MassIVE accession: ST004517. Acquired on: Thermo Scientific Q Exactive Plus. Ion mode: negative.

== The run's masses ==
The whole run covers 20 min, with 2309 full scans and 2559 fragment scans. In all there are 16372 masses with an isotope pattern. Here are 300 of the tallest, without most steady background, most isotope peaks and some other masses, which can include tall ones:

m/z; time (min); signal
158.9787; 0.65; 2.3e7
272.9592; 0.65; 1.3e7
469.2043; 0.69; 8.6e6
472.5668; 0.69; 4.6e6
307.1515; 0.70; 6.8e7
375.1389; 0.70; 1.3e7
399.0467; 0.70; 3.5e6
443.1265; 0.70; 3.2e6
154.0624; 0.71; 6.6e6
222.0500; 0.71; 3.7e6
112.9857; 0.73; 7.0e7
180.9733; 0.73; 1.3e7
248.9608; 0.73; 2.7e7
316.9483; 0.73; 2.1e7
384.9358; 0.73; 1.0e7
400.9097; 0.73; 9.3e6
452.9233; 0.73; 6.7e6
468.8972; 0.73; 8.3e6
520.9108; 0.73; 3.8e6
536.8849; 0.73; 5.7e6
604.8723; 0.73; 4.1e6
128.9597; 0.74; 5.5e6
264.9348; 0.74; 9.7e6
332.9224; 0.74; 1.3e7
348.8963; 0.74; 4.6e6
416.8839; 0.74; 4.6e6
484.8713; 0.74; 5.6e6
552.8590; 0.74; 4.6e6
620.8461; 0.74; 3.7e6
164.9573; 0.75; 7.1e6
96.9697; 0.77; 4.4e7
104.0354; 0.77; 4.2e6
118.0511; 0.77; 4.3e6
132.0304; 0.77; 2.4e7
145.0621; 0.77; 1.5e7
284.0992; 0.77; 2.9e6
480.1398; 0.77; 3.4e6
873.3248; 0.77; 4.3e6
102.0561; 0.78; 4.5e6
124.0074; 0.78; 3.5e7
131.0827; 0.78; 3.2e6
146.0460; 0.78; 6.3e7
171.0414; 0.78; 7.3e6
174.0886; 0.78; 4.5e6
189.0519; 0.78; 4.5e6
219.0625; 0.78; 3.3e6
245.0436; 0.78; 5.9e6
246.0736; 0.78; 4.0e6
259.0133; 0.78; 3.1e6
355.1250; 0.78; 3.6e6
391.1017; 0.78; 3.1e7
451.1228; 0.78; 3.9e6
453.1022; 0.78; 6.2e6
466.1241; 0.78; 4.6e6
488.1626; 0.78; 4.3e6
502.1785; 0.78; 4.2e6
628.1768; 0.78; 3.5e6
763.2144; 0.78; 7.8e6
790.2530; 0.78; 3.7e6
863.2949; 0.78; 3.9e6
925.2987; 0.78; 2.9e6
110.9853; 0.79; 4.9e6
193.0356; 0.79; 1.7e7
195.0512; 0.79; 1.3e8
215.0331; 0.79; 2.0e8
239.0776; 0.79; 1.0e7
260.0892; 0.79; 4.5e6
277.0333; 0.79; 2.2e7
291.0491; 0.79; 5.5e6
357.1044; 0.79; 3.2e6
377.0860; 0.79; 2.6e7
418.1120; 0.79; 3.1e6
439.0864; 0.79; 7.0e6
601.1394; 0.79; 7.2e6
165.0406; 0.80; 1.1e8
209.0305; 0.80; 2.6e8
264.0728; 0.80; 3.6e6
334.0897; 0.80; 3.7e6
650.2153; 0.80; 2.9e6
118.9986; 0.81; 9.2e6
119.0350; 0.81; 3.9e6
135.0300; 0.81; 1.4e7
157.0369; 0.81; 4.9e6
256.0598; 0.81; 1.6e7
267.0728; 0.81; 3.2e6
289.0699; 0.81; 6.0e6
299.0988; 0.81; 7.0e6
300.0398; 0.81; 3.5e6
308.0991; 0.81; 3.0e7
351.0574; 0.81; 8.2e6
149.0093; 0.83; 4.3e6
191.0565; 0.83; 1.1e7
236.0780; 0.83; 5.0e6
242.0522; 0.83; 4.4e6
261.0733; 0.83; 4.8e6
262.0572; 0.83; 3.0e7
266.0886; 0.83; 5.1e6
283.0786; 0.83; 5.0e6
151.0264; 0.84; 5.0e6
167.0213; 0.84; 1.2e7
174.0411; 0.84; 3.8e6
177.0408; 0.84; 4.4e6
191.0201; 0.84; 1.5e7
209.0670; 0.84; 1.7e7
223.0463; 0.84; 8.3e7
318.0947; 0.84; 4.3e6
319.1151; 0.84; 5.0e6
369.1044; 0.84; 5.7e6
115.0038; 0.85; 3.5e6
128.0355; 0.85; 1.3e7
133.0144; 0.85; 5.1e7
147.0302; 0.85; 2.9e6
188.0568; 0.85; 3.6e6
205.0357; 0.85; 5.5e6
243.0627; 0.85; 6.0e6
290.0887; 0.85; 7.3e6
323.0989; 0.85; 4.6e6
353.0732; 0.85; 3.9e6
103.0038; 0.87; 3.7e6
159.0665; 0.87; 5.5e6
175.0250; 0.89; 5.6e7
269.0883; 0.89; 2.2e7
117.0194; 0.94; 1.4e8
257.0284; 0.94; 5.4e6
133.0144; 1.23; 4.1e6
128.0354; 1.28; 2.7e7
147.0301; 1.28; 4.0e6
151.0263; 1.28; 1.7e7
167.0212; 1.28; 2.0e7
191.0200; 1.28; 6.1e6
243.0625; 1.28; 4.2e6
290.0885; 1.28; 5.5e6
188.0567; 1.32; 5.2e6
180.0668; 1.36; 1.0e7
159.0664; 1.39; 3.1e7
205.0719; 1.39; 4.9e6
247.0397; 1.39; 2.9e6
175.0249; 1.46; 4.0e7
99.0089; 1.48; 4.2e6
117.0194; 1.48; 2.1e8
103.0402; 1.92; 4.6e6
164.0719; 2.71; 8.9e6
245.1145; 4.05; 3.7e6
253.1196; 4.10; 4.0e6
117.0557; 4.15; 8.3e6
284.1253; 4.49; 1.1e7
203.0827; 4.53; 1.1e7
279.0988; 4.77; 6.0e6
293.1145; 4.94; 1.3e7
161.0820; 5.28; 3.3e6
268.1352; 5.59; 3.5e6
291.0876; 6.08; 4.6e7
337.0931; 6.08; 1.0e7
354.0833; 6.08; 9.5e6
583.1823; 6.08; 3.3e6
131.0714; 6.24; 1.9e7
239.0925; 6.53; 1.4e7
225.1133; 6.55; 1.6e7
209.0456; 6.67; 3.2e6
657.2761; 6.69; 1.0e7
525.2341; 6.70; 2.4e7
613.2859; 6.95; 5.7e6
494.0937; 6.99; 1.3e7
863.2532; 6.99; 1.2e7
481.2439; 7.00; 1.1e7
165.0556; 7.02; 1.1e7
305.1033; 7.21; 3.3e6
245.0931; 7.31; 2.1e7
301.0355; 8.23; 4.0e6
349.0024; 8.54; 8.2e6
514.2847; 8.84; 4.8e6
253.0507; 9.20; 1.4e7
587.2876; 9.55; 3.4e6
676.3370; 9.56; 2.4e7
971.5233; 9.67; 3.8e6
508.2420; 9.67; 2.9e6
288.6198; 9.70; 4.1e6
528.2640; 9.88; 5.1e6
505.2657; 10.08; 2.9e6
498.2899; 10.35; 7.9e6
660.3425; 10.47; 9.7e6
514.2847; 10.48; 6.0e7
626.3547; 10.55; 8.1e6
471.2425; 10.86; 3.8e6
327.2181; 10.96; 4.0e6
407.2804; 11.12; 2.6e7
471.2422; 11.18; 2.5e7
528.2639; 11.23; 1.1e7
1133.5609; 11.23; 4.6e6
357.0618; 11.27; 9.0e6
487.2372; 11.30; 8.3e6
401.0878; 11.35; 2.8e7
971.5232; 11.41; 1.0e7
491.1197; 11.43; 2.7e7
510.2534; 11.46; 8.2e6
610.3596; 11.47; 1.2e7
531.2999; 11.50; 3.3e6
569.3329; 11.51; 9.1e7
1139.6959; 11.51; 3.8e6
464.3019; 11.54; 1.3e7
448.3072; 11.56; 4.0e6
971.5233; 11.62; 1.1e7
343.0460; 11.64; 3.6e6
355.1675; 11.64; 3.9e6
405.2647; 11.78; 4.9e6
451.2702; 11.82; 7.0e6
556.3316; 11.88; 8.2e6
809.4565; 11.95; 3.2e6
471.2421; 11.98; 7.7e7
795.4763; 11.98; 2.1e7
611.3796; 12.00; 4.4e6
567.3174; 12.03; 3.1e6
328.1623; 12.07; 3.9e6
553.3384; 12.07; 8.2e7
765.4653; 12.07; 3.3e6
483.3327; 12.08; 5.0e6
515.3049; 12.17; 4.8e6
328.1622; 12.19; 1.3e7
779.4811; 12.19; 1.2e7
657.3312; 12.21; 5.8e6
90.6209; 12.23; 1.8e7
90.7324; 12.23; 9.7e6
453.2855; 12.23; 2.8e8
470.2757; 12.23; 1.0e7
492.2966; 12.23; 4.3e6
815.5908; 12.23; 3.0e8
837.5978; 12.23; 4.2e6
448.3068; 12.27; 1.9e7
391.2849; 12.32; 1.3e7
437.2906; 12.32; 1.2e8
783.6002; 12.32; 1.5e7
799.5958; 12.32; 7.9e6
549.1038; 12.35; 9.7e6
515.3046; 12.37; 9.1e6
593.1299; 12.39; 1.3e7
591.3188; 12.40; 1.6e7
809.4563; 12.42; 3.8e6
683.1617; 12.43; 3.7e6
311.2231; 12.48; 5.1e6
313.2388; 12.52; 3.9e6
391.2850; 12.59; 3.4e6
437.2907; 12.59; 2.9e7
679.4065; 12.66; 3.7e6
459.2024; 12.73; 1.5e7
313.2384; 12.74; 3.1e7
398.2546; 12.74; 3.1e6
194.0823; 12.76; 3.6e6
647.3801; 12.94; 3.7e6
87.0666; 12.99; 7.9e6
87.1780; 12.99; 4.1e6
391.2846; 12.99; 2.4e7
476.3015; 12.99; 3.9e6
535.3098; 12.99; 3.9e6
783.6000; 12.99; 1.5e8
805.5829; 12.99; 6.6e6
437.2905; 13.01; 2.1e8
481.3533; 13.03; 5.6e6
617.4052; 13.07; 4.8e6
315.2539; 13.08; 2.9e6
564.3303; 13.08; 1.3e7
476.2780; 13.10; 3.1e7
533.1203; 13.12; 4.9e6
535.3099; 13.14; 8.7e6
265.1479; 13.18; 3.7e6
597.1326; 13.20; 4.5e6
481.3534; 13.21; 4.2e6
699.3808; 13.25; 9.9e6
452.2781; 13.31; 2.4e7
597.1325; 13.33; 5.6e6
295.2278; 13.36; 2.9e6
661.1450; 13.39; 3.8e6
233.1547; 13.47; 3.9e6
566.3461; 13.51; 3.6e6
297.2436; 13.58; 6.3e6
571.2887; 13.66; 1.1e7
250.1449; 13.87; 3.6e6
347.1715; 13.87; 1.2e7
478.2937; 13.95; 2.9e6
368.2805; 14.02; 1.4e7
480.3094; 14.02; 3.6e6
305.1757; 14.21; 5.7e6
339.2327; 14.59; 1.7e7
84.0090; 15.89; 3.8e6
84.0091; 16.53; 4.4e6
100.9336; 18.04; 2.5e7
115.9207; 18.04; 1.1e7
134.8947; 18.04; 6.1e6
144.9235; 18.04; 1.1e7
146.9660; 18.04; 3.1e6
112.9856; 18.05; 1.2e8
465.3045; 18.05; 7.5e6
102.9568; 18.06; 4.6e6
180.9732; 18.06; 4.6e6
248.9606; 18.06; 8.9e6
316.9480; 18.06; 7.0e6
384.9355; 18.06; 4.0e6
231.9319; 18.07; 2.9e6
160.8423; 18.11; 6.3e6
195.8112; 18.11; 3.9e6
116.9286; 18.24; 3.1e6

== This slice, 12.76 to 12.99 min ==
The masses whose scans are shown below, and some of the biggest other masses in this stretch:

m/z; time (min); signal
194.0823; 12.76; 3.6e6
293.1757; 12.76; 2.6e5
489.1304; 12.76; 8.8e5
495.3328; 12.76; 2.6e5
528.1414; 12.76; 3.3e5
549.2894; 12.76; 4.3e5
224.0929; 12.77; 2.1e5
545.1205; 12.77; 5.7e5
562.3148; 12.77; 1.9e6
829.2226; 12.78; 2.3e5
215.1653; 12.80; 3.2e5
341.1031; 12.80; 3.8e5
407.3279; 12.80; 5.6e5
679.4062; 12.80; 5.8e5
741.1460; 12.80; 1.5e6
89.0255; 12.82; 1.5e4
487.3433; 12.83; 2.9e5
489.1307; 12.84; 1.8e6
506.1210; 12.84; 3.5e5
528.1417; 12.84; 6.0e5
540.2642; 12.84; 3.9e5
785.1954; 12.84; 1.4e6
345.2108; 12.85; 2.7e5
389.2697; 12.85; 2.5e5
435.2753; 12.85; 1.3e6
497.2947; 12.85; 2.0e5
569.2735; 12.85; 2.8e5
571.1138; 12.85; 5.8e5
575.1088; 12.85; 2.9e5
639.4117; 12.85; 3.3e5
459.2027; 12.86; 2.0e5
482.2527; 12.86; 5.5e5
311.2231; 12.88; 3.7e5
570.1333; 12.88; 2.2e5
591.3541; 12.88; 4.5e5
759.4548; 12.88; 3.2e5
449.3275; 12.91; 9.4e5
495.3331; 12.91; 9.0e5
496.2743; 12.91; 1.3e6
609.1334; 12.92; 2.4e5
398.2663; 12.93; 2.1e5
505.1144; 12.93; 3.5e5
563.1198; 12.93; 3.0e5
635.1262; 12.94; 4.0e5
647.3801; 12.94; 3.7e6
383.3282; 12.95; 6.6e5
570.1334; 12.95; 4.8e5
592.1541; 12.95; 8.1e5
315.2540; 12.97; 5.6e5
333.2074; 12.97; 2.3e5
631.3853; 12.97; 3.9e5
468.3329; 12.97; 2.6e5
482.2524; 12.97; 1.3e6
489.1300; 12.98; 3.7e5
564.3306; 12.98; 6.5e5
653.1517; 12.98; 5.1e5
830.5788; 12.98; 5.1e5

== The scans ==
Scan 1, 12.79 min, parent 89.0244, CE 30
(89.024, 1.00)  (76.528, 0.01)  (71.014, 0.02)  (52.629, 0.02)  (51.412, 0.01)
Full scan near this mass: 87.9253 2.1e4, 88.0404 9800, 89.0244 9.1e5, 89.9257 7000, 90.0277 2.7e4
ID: Mass differences fit H2O to 71.014. The ion is C3H5O3-. This scan alone may not settle the call.

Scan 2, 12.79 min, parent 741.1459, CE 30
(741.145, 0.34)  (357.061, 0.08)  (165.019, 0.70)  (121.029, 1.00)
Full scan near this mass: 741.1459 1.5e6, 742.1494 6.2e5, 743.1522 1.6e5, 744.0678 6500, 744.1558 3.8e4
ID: Assigned ions: 357.061 C18H13O8-, 165.019 C8H5O4-, 121.029 C7H5O2-. [M-H]- of C38H30O16; best candidate, uncertain: O=C(O)c1ccc(C(=O)OCCOC(=O)c2ccc(C(=O)OCCOC(=O)c3ccc(C(=O)OCCOC(=O)c4ccc(C(=O)O)cc4)cc3)cc2)cc1. (p = 0.56).
Ranked candidates for C38H30O16 [M-H]-:
  O=C(O)c1ccc(C(=O)OCCOC(=O)c2ccc(C(=O)OCCOC(=O)c3ccc(C(=O)OCCOC(=O)c4ccc(C(=O)O)cc4)cc3)cc2)cc1: 0.56
  O=C(O)c1cccc(C(=O)OCCOC(=O)c2cccc(C(=O)OCCOC(=O)c3cccc(C(=O)OCCOC(=O)c4cccc(C(=O)O)c4)c3)c2)c1 (in silico): 0.03
  other: 0.41

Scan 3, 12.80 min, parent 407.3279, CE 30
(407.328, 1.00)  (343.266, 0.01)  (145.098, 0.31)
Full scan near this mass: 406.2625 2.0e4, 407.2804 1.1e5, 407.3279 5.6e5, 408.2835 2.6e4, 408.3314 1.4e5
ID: C24H43N2O3-; most likely C24H44N2O3 as [M-H]-. No structure assigned. (p = 0.98)

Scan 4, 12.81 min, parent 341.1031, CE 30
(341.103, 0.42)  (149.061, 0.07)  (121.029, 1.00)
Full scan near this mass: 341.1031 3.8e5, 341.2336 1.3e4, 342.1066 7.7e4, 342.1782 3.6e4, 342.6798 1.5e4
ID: Assigned ions: 149.061 C9H9O2-, 121.029 C7H5O2-. C19H17O6-; most likely C19H18O6 as [M-H]-. No structure assigned. (p = 0.85)

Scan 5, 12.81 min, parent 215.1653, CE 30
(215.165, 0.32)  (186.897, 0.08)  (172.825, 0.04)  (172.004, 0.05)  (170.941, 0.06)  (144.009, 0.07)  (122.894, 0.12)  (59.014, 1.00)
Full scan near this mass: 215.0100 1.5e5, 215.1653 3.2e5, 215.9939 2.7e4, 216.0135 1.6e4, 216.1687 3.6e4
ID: [M-H]- of C12H24O3; probably 3-hydroxylauric acid, CCCCCCCCCC(O)CC(=O)O or a near isomer. (p = 0.79)

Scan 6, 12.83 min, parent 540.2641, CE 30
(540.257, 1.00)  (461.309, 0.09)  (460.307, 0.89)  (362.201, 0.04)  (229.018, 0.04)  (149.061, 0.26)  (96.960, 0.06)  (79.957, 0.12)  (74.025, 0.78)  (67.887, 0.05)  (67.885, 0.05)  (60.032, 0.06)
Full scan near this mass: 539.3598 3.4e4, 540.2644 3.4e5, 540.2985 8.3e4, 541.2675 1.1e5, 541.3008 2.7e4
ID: Mass differences fit SO3 to 460.307. Ranked ion formulas (unconfirmed): C27H42NO8S-, score 0.87. The first would be C27H43NO8S as [M-H]-. Under C27H42NO8S-: fragments: 460.307 C27H42NO5-, 362.201 C17H32NO5S-, 229.018 C9H9O5S-, 149.061 C9H9O2-, 96.960 HO4S-, 74.025 C2H4NO2-. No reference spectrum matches.

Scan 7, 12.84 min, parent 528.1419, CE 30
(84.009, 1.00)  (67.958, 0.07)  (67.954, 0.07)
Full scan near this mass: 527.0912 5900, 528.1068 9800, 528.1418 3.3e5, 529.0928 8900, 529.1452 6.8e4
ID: Ranked ion formulas (unconfirmed): C28H22N3O8-, score 0.57. The first would be C28H23N3O8 as [M-H]-. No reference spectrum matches.

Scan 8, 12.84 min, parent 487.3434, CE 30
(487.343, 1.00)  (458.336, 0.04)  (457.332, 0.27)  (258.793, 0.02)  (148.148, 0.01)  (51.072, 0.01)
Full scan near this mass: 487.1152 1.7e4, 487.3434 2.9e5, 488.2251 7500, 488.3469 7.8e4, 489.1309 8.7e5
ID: The ion is C30H47O5-. (p = 0.98)

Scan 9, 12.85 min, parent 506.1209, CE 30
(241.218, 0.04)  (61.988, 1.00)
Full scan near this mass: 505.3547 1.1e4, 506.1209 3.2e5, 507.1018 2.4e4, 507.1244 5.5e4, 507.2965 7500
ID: Ranked ion formulas (unconfirmed): C16H30NO13P2-, score 0.62. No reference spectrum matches.

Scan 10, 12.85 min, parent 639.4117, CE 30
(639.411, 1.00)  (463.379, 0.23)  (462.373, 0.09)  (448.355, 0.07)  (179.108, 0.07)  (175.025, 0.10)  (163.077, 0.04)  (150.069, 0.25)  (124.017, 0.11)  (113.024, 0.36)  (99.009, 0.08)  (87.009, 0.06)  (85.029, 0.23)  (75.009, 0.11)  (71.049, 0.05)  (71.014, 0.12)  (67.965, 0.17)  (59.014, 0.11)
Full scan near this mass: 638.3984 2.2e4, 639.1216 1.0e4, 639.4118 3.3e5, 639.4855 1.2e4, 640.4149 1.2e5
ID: Assigned ions: 463.379 C29H51O4-, 113.024 C5H5O3-. The ion is C35H59O10-. (p = 0.98)

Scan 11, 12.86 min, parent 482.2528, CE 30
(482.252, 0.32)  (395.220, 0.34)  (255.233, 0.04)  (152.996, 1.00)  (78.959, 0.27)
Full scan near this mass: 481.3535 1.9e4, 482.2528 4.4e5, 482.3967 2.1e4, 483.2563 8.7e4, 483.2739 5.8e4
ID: Assigned ions: 395.220 C18H36O7P-, 152.996 C3H6O5P-. A weak lead: LPS 15:0, C21H42NO9P, [M-H]-. (p = 0.54)

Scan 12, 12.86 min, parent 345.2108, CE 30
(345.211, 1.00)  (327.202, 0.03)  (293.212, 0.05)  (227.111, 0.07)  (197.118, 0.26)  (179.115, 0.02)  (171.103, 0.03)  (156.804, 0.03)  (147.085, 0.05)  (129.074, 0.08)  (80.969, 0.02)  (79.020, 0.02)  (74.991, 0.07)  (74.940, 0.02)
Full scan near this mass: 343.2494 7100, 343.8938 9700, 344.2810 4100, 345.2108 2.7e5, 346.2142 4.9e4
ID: The ion is C18H33O4S-. (p = 1.00)

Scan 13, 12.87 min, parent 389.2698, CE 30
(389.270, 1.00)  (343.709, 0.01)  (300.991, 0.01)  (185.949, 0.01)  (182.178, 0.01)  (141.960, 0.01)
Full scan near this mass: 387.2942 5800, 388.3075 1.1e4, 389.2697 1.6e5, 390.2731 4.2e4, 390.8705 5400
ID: Tentative composition C24H37O4-.

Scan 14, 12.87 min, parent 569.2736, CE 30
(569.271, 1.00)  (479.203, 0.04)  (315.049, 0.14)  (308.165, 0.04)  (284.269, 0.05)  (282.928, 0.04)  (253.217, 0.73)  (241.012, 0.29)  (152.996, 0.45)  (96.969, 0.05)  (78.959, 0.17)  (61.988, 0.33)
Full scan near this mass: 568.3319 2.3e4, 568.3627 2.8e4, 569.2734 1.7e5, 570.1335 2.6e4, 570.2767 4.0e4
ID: Assigned product ions: 253.217 C16H29O2-, 241.012 C6H10O8P-, 152.996 C3H6O5P-. lysophosphatidylinositol; LPI 16:1; C25H47O12P; [M-H]-.

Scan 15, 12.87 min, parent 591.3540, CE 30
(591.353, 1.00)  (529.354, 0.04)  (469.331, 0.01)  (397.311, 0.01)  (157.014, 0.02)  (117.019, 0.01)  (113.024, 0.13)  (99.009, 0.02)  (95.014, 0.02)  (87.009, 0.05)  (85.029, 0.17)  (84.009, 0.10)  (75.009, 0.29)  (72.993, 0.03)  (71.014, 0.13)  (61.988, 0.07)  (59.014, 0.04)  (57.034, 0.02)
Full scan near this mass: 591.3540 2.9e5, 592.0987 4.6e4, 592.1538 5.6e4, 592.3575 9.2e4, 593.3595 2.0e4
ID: Fragment formulas: 529.354 C32H49O6-, 113.024 C5H5O3-, 87.009 C3H3O3-, 85.029 C4H5O2-, 75.009 C2H3O3-, 71.014 C3H3O2-. The ion is C33H51O9-. (p = 0.95)

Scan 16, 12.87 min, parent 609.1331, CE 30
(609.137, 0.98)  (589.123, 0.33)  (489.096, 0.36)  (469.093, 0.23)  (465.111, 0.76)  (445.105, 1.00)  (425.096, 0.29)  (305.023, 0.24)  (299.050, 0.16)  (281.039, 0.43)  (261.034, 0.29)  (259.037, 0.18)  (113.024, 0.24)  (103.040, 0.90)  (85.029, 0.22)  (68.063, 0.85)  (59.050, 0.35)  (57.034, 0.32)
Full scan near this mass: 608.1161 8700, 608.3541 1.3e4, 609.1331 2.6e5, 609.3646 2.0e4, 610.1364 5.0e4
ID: Formula: undetermined. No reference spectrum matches.

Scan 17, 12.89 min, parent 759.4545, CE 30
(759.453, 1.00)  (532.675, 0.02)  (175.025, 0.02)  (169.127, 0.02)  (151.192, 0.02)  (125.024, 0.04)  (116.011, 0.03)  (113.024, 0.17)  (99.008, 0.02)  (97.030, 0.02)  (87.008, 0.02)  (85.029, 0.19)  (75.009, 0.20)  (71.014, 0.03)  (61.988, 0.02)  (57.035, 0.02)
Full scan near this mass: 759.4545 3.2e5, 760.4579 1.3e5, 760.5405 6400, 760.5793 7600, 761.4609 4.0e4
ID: Assigned product ions: 85.029 C4H5O2-, 75.009 C2H3O3-. Precursor ion composition C39H67O14-; no structure assigned.

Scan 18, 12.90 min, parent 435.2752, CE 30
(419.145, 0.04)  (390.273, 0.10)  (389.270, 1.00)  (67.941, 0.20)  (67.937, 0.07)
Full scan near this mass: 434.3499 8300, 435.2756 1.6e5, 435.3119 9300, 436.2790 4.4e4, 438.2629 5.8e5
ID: The ion is C25H39O6-. (p = 0.96)

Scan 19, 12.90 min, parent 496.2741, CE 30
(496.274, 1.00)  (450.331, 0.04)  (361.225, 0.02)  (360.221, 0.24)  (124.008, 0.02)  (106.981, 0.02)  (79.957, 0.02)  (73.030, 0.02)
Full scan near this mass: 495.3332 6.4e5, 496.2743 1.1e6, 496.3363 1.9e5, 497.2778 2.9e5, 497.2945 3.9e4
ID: Fragments: 360.221 C18H34NO4S-, 106.981 C2H3O3S-. Tentative composition C26H42NO6S-. (p = 0.63)

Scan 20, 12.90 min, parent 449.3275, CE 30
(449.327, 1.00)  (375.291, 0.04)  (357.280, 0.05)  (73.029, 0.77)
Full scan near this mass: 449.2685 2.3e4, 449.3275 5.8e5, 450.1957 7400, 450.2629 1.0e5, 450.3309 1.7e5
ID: Assigned product ions: 375.291 C24H39O3-, 357.280 C24H37O2-, 73.029 C3H5O2-. The ion is C27H45O5-. (p = 1.00)

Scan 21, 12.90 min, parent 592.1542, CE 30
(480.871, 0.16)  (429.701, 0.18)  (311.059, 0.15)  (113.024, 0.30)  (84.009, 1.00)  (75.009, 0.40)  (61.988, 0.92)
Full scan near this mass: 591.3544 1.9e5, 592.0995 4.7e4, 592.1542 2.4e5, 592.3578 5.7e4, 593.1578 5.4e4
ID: Ranked ion formulas (unconfirmed): C23H30NO17-, score 0.34. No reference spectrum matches.

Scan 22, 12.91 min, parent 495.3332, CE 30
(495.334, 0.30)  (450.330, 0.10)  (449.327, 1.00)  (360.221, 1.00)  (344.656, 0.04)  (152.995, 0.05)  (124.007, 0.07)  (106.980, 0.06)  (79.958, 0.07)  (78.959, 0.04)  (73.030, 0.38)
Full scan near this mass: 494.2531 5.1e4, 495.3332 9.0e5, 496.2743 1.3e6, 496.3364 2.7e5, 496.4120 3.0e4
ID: Mass differences fit CH2O2 to 449.327. Fragment formulas: 449.327 C27H45O5-, 73.030 C3H5O2-. The ion is C28H47O7-. (p = 0.96) Class: Steroids and steroid derivatives.

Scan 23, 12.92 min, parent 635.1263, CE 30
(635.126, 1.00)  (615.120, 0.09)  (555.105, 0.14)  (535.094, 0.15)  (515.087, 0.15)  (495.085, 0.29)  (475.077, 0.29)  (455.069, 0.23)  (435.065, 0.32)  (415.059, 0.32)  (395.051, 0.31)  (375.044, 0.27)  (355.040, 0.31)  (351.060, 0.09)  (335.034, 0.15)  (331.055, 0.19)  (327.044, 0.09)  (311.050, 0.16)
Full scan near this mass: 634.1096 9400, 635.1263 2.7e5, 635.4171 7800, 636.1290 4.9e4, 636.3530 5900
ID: Mass differences fit HF to 615.120. Formula: undetermined. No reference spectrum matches.

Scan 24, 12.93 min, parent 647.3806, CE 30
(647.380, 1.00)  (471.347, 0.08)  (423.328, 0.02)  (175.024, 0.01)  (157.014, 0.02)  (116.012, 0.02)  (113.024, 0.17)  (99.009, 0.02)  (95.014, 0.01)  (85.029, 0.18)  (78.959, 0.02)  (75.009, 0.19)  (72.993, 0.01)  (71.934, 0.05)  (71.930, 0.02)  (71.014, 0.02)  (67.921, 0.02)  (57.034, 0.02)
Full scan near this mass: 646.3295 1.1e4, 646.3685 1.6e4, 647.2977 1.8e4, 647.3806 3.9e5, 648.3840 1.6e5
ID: Diagnostic: 113.024 hexuronic-acid or hexose ring fragment. Neutral formula C36H56O10 ([M-H]-); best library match Olean-12-en-28-oic acid, 3-(beta-D-glucopyranuronosyloxy)-23-hydroxy-, (3beta,5xi,9xi,18xi)-, SMILES CC1(C)CCC2(C(=O)O)CCC3(C)C(=CCC4C5(C)CCC(OC6OC(C(=O)O)C(O)C(O)C6O)C(C)(CO)C5CCC43C)C2C1. No standard was run, so an isomer is possible.

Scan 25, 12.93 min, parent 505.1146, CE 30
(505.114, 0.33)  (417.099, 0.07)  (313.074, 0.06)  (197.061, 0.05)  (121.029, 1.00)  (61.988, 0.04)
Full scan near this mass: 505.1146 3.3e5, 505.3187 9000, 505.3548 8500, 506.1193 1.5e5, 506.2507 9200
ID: Assigned product ions: 417.099 C24H17O7-, 197.061 C13H9O2-, 121.029 C7H5O2-. Tentative composition C27H21O10-. (p = 0.66)

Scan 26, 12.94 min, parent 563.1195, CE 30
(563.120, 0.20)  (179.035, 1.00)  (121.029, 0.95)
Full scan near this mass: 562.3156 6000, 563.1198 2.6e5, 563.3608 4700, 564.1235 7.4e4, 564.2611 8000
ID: Fragment formulas: 179.035 C9H7O4-, 121.029 C7H5O2-. C29H23O12-; most likely C29H24O12 as [M-H]-. No structure assigned. (p = 0.75)

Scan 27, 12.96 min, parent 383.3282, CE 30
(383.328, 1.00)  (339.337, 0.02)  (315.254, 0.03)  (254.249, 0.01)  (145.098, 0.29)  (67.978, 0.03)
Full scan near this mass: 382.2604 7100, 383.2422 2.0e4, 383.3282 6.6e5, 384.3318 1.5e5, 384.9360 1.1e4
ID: Assigned product ions: 339.337 C21H43N2O-, 254.249 C16H32NO-, 145.098 C6H13N2O2-. Tentatively 2-amino-6-(hexadecanoylamino)hexanoic acid, CCCCCCCCCCCCCCCC(=O)NCCCCC(N)C(=O)O or a related isomer (C22H44N2O3, [M-H]-). (p = 0.66)

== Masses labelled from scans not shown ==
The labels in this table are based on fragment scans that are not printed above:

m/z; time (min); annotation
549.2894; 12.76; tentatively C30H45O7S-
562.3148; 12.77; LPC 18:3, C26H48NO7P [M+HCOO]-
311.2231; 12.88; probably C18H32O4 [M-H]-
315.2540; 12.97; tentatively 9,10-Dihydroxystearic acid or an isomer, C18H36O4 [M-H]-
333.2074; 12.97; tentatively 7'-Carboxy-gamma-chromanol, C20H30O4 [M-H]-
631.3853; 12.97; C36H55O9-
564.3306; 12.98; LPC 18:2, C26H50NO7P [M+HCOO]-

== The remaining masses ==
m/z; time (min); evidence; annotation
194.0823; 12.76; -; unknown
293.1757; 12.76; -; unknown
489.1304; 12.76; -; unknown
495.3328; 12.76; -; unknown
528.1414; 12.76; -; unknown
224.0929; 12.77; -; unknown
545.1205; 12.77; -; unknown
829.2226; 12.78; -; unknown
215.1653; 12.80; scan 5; likely 3-hydroxylauric acid or an isomer, C12H24O3 [M-H]-
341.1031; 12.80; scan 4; probably C19H18O6 [M-H]-
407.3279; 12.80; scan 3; probably C24H44N2O3 [M-H]-
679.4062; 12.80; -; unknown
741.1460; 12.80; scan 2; tentatively O=C(O)c1ccc(C(=O)OCCOC(=O)c2ccc(C(=O)OCCOC(=O)c3ccc(C(=O)OCCOC(=O)c4ccc(C(=O)O)cc4)cc3)cc2)cc1, C38H30O16 [M-H]-, usually a lab contaminant
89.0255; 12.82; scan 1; probably C3H5O3-
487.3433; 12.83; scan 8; C30H47O5-
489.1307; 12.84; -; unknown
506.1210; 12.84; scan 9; unknown
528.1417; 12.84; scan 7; unknown
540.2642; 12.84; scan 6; unknown
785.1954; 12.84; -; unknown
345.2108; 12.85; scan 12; C18H33O4S-
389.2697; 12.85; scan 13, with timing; C24H37O4-, probably an in-source fragment of the molecule that gives 435.2753 (C25H39O6-)
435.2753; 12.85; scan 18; C25H39O6-
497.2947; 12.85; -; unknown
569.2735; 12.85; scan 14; LPI 16:1, C25H47O12P [M-H]-
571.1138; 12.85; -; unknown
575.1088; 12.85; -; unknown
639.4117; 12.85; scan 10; C35H59O10-
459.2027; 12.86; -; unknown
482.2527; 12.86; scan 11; tentatively LPS 15:0, C21H42NO9P [M-H]-
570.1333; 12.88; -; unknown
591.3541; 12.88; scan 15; C33H51O9-
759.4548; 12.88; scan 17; C39H67O14-
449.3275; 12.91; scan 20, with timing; C27H45O5-, probably an in-source fragment of the molecule that gives 495.3331 (C28H47O7-)
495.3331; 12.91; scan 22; C28H47O7-
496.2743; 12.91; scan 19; tentatively C26H42NO6S-
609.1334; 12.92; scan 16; unknown
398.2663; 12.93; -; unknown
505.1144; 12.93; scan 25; tentatively C27H21O10-
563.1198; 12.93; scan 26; probably C29H24O12 [M-H]-
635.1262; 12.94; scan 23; unknown
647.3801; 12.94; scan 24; putatively Olean-12-en-28-oic acid, 3-(beta-D-glucopyranuronosyloxy)-23-hydroxy-, (3beta,5xi,9xi,18xi)- or an isomer, C36H56O10 [M-H]-
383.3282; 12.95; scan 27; tentatively 2-amino-6-(hexadecanoylamino)hexanoic acid or an isomer, C22H44N2O3 [M-H]-
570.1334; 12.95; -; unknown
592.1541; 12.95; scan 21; unknown
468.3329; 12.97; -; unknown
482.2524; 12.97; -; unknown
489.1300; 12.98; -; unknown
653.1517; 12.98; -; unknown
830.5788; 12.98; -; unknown